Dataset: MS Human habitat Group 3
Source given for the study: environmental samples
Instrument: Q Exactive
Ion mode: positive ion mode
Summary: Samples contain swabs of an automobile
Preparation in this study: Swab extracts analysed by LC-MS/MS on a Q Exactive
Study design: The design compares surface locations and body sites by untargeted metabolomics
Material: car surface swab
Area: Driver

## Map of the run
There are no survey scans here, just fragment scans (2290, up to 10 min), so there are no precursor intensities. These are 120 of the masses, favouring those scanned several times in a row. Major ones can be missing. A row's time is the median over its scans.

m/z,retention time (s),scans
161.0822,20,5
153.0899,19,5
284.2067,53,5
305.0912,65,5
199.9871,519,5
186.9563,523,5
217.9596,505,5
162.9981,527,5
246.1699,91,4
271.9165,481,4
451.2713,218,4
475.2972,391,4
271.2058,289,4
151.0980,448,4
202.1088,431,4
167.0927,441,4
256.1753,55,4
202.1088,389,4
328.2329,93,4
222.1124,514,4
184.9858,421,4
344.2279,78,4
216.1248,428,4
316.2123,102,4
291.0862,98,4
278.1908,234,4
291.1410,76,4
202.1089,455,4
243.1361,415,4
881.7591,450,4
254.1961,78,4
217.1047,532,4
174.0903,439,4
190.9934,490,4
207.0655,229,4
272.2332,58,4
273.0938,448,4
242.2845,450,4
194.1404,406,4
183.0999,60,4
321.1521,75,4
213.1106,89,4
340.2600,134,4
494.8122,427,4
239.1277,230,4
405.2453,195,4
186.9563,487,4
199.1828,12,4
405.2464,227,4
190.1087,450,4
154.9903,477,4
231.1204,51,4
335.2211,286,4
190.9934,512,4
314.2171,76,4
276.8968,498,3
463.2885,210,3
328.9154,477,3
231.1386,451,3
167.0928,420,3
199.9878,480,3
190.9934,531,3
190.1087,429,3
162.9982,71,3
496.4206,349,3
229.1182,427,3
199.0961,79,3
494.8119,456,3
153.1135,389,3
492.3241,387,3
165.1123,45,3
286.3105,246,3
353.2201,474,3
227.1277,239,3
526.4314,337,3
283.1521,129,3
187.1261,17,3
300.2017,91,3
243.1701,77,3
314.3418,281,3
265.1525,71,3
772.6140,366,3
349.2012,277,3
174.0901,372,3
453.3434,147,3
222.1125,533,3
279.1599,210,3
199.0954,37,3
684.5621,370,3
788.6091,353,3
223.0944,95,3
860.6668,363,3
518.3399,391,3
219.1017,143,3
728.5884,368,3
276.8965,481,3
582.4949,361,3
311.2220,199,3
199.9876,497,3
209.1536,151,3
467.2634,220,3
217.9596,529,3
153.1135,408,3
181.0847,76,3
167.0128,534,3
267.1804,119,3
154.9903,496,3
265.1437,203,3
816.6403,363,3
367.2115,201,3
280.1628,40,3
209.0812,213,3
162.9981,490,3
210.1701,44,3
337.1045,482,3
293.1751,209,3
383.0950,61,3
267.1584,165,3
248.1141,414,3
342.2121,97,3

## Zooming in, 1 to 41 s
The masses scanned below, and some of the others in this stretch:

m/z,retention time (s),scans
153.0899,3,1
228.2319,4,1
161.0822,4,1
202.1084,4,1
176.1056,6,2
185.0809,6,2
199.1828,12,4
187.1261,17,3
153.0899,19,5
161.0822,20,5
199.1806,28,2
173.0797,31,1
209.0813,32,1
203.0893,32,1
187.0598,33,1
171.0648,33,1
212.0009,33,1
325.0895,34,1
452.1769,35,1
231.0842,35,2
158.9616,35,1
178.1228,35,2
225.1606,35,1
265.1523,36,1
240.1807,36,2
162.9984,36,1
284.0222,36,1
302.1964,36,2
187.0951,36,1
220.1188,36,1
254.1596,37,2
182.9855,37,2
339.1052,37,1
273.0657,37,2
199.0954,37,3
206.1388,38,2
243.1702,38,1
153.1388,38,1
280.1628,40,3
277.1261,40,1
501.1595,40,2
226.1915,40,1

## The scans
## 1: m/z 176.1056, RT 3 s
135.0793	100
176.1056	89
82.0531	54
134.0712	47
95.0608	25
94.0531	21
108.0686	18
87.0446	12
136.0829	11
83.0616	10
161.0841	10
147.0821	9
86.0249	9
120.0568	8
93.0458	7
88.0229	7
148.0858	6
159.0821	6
Ion formula probably C9H15NNaO+. Another ion of the same compound would help confirm this.

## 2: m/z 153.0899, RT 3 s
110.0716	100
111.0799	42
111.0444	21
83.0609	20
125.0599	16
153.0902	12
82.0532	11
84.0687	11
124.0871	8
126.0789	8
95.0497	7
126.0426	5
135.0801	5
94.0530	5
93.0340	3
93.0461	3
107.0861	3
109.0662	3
Ion formula probably C9H13O2+.

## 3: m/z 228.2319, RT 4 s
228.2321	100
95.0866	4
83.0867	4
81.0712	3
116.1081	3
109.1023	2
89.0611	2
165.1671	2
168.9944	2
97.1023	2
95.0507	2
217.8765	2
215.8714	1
Ion formula probably C14H30NO+.

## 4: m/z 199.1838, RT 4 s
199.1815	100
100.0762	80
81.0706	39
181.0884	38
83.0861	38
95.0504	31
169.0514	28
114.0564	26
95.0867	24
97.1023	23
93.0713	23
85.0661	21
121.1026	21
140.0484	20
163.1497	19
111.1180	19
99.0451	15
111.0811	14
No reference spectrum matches. No confident formula.

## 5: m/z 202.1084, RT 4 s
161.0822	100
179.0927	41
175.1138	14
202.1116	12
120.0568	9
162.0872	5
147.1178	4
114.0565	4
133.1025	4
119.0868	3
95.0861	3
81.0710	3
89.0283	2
Ion formula C10H12N5+; adduct and structure open. A better scan would help confirm this.
Peak formulas, by exact mass:
161.0822 C8H9N4+ loss of C2H3N

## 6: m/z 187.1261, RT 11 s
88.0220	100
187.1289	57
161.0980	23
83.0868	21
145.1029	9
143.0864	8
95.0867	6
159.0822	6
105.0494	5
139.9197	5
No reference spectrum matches. Ranked ion formulas (unconfirmed): C9H19N2S+, score 0.12.

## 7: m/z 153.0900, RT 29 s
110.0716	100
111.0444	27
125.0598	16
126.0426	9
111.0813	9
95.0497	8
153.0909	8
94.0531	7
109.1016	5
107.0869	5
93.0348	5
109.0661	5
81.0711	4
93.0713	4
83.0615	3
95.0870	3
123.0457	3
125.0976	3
Ion C9H13O2+, likely [M+H]+ of C9H12O2; structure open.

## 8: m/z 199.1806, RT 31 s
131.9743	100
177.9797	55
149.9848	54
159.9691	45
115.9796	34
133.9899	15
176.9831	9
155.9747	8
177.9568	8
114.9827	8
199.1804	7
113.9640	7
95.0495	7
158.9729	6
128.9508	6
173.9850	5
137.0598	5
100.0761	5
Likely inorganic or metal-containing ion. A better scan would help confirm this.

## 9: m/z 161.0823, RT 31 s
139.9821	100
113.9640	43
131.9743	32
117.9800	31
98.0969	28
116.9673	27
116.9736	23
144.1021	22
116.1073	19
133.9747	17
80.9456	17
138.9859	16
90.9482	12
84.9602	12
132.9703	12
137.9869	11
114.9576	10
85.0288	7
Likely inorganic or metal-containing ion. A better scan would help confirm this.

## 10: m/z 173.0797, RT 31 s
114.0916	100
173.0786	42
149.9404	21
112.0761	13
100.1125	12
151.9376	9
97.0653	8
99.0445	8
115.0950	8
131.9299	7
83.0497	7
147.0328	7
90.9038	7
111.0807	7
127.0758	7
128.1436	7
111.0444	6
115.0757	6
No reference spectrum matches. No confident formula. Fragments with one fitting formula: 127.0758 C7H11O2+, 115.0757 C6H11O2+, 112.0761 C6H10NO+, 111.0807 C7H11O+, 111.0444 C6H7O2+, 99.0445 C5H7O2+, 97.0653 C6H9O+, 83.0497 C5H7O+.

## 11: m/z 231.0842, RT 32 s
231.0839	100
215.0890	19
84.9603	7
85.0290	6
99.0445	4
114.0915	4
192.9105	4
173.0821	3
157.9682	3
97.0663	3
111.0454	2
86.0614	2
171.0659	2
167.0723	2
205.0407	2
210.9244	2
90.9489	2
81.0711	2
Ion C8H16NaO6+, likely [M+Na]+ of C8H16O6; structure open.

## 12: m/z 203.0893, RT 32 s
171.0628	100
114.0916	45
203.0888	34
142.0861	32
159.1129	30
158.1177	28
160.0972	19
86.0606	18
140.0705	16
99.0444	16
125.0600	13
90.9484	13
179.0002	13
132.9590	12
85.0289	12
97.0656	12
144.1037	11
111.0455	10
Ion formula probably C7H16NaO5+. The call may need more than this one scan.

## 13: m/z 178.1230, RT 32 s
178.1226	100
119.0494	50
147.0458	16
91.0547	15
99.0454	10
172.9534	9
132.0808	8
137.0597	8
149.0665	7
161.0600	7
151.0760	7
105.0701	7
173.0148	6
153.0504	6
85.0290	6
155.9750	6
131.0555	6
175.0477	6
Ion C11H16NO+, likely [M+H]+ of C11H15NO; structure open.

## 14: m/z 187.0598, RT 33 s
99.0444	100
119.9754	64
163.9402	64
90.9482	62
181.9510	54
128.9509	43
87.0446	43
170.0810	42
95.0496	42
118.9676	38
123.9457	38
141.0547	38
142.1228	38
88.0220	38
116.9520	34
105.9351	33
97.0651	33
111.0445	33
Ion formula C8H11O5+; adduct and structure open. Another ion of the same compound would help confirm this. Some main peaks are unassigned, so the spectrum may be mixed.

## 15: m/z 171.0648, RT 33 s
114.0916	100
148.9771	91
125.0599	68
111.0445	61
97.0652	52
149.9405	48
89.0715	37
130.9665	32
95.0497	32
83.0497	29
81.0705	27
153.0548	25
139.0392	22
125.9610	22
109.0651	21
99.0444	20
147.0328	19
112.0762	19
Ion formula C8H11O4+; adduct and structure open. Possibly formed in the source.

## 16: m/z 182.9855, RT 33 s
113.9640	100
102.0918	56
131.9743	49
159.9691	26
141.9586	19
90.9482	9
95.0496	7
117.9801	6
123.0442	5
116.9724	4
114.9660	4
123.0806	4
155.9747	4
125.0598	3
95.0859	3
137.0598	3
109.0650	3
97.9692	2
Likely iron adduct ion: FeC5H7N2O2+.

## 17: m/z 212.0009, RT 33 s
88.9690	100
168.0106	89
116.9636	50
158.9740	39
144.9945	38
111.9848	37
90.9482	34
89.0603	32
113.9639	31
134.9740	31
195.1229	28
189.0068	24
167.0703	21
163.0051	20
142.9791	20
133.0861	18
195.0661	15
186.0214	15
Likely iron adduct ion: FeC7H10NO3+.

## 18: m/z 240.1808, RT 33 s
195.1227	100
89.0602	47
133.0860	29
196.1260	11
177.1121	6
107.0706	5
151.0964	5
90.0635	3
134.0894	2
[M+NH4]+ of C10H22O5, probably 3,6,9,12-Tetraoxatetradecan-1-ol, CCOCCOCCOCCOCCO. Likely class: Organooxygen compounds.
Chance of each structure for C10H22O5 [M+NH4]+:
0.73 3,6,9,12-Tetraoxatetradecan-1-ol, CCOCCOCCOCCOCCO
0.27 other
Peak formulas, by exact mass:
89.0602 C4H9O2+
107.0706 C4H11O3+
151.0964 C6H15O4+ loss of C4H11NO
177.1121 C8H17O4+
195.1227 C8H19O5+ loss of C2H7N

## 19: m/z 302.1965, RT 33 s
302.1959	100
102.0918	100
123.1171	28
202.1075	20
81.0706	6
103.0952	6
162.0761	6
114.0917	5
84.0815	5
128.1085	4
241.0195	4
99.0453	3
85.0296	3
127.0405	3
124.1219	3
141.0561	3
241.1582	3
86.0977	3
Tentatively CC1(C)CC(OC(=O)CCC(=O)O)CC(C)(C)N1CCO or a related isomer (C15H27NO5, [M+H]+).
Peak formulas, by exact mass:
81.0706 C6H9+
84.0815 C5H10N+
102.0918 C5H12NO+
114.0917 C6H12NO+
123.1171 C9H15+
162.0761 C6H12NO4+
202.1075 C9H16NO4+
302.1959 C15H28NO5+ (precursor)

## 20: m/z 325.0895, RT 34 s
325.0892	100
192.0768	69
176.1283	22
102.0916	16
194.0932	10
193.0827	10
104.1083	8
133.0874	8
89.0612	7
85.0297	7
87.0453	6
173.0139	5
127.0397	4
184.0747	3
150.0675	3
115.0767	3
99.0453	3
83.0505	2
Ion C13H18NaO8+, likely [M+Na]+ of C13H18O8; structure open. A better scan would help confirm this.
Chance of each structure for C13H18O8 [M+Na]+:
0.08 salirepin, OCc1cc(O)ccc1OC1OC(CO)C(O)C(O)C1O
0.07 Methoxybenzenediol + O-Hex, COc1cc(O)ccc1OC1OC(CO)C(O)C(O)C1O
0.04 Tachioside, COc1cc(OC2OC(CO)C(O)C(O)C2O)ccc1O
0.03 COc1cc(O)cc(OC2OC(CO)C(O)C(O)C2O)c1
0.78 other
Peak formulas, by exact mass:
127.0397 C6H7O3+
194.0932 C11H14O3+•
325.0892 C13H18NaO8+ (precursor)

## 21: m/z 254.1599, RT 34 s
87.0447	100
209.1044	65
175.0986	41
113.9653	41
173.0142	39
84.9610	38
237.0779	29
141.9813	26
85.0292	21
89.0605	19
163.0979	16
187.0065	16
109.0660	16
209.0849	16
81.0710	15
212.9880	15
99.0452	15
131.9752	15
Ion formula probably C10H24NO6+. Some main peaks are unassigned, so the spectrum may be mixed.

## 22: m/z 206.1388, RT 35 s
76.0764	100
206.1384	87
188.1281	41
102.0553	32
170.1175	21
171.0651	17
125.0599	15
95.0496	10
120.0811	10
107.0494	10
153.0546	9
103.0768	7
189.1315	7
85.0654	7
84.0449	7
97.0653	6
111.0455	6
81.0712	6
[M+H]+ of C9H19NO4, probably Dexpanthenol, CC(C)(CO)C(O)C(=O)NCCCO.
Chance of each structure for C9H19NO4 [M+H]+:
0.79 Dexpanthenol, CC(C)(CO)C(O)C(=O)NCCCO
0.21 other
Peak formulas, by exact mass:
76.0764 C3H10NO+
84.0449 C4H6NO+
85.0654 C5H9O+
95.0496 C6H7O+
97.0653 C6H9O+
102.0553 C4H8NO2+
107.0494 C7H7O+
120.0811 C8H10N+
125.0599 C7H9O2+
170.1175 C9H16NO2+ loss of 2 H2O
188.1281 C9H18NO3+ loss of H2O
206.1384 C9H20NO4+ (precursor)

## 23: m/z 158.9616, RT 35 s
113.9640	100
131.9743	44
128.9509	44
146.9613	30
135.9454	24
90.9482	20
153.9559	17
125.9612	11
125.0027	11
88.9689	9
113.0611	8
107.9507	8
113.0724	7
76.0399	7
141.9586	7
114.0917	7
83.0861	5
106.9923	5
Likely salt cluster ion.

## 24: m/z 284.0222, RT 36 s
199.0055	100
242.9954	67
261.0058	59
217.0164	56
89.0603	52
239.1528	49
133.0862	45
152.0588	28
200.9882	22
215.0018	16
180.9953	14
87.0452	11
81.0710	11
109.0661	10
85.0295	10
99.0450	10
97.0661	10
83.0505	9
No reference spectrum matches. No confident formula.

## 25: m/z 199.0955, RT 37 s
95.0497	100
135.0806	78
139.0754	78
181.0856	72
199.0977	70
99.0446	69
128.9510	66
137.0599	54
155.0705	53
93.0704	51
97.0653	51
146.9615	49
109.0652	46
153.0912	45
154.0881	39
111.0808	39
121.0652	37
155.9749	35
Ion C10H15O4+, likely [M+H]+ of C10H14O4; structure open.
Peak formulas, by exact mass:
93.0704 C7H9+
95.0497 C6H7O+
97.0653 C6H9O+
99.0446 C5H7O2+
109.0652 C7H9O+ loss of C3H6O3
111.0808 C7H11O+ loss of C3H4O3
121.0652 C8H9O+ loss of C2H6O3
135.0806 C9H11O+ loss of CH2O2 + H2O
137.0599 C8H9O2+ loss of C2H6O2
139.0754 C8H11O2+ loss of C2H4O2
153.0912 C9H13O2+ loss of CH2O2
155.0705 C8H11O3+ loss of C2H4O
181.0856 C10H13O3+ loss of H2O
199.0977 C10H15O4+ (precursor)

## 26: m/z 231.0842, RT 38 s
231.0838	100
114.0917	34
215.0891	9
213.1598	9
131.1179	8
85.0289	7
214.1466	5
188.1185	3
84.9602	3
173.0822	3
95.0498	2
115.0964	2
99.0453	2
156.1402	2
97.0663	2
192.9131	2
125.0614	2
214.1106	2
Ion formula probably C8H16NaO6+. A better scan would help confirm this.

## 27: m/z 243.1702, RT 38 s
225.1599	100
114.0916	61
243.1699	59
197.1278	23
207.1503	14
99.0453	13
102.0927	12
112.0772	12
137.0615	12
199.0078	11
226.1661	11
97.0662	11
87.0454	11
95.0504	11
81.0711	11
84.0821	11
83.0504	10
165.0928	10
Ion formula probably C12H23N2O3+. Another ion of the same compound would help confirm this.
Peak formulas, by exact mass:
114.0916 C6H12NO+
197.1278 C10H17N2O2+ loss of C2H6O
207.1503 C12H19N2O+ loss of 2 H2O
225.1599 C12H21N2O2+ loss of H2O
243.1699 C12H23N2O3+ (precursor)

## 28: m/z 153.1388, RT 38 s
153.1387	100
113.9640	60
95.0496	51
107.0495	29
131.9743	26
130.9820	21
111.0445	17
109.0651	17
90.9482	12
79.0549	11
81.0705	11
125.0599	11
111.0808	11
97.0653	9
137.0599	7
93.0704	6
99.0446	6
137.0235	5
Ion formula probably C9H17N2+. Another ion of the same compound would help confirm this. Some main peaks are unassigned, so the spectrum may be mixed.

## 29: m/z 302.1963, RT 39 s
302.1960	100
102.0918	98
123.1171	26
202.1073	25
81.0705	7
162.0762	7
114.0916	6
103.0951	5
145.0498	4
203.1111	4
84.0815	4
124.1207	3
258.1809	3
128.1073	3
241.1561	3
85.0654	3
Tentatively CC1(C)CC(OC(=O)CCC(=O)O)CC(C)(C)N1CCO or a related isomer (C15H27NO5, [M+H]+).
Peak formulas, by exact mass:
81.0705 C6H9+
102.0918 C5H12NO+
114.0916 C6H12NO+
123.1171 C9H15+
145.0498 C6H9O4+
162.0762 C6H12NO4+
202.1073 C9H16NO4+
302.1960 C15H28NO5+ (precursor)

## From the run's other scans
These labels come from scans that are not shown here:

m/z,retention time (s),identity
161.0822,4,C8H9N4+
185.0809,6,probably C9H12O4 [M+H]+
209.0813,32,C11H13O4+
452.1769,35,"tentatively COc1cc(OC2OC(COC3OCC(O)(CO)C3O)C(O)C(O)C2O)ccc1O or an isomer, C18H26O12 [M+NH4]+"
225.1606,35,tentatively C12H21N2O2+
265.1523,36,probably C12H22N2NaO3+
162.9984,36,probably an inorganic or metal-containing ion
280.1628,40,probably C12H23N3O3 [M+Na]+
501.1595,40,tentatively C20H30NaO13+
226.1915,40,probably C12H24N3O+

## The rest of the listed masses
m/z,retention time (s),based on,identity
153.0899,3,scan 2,tentatively C9H13O2+
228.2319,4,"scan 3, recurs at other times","tentatively C14H30NO+ (perhaps background, or a peak's tail)"
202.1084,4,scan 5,probably C10H12N5+
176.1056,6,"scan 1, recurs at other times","tentatively C9H15NNaO+ (perhaps background, or a peak's tail)"
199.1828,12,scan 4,unlabelled
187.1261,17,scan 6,unlabelled
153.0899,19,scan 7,probably C9H12O2 [M+H]+
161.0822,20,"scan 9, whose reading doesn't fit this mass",unlabelled
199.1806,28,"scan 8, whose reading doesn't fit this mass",unlabelled
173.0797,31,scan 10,unlabelled
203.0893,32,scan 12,tentatively C7H16NaO5+
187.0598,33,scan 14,probably C8H11O5+ (the spectrum may be mixed)
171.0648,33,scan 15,probably C8H11O4+
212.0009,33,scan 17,probably an iron adduct ion
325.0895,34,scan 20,probably C13H18O8 [M+Na]+
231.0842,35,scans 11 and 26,probably C8H16O6 [M+Na]+
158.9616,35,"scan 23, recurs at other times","probably a salt cluster ion (perhaps background, or a peak's tail)"
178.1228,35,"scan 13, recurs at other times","probably C11H15NO [M+H]+ (perhaps background, or a peak's tail)"
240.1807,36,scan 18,"likely 3,6,9,12-Tetraoxatetradecan-1-ol, C10H22O5 [M+NH4]+, usually a lab contaminant"
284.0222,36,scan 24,unlabelled
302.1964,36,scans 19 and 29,"tentatively CC1(C)CC(OC(=O)CCC(=O)O)CC(C)(C)N1CCO or an isomer, C15H27NO5 [M+H]+, usually a lab contaminant"
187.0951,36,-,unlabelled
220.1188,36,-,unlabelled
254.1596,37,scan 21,tentatively C10H24NO6+ (the spectrum may be mixed)
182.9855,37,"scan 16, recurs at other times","probably an iron adduct ion (perhaps background, or a peak's tail)"
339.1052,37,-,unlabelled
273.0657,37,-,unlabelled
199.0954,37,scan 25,probably C10H14O4 [M+H]+
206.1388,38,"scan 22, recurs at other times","likely Dexpanthenol, C9H19NO4 [M+H]+ (perhaps background, or a peak's tail)"
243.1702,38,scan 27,tentatively C12H23N2O3+
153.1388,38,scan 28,tentatively C9H17N2+ (the spectrum may be mixed)
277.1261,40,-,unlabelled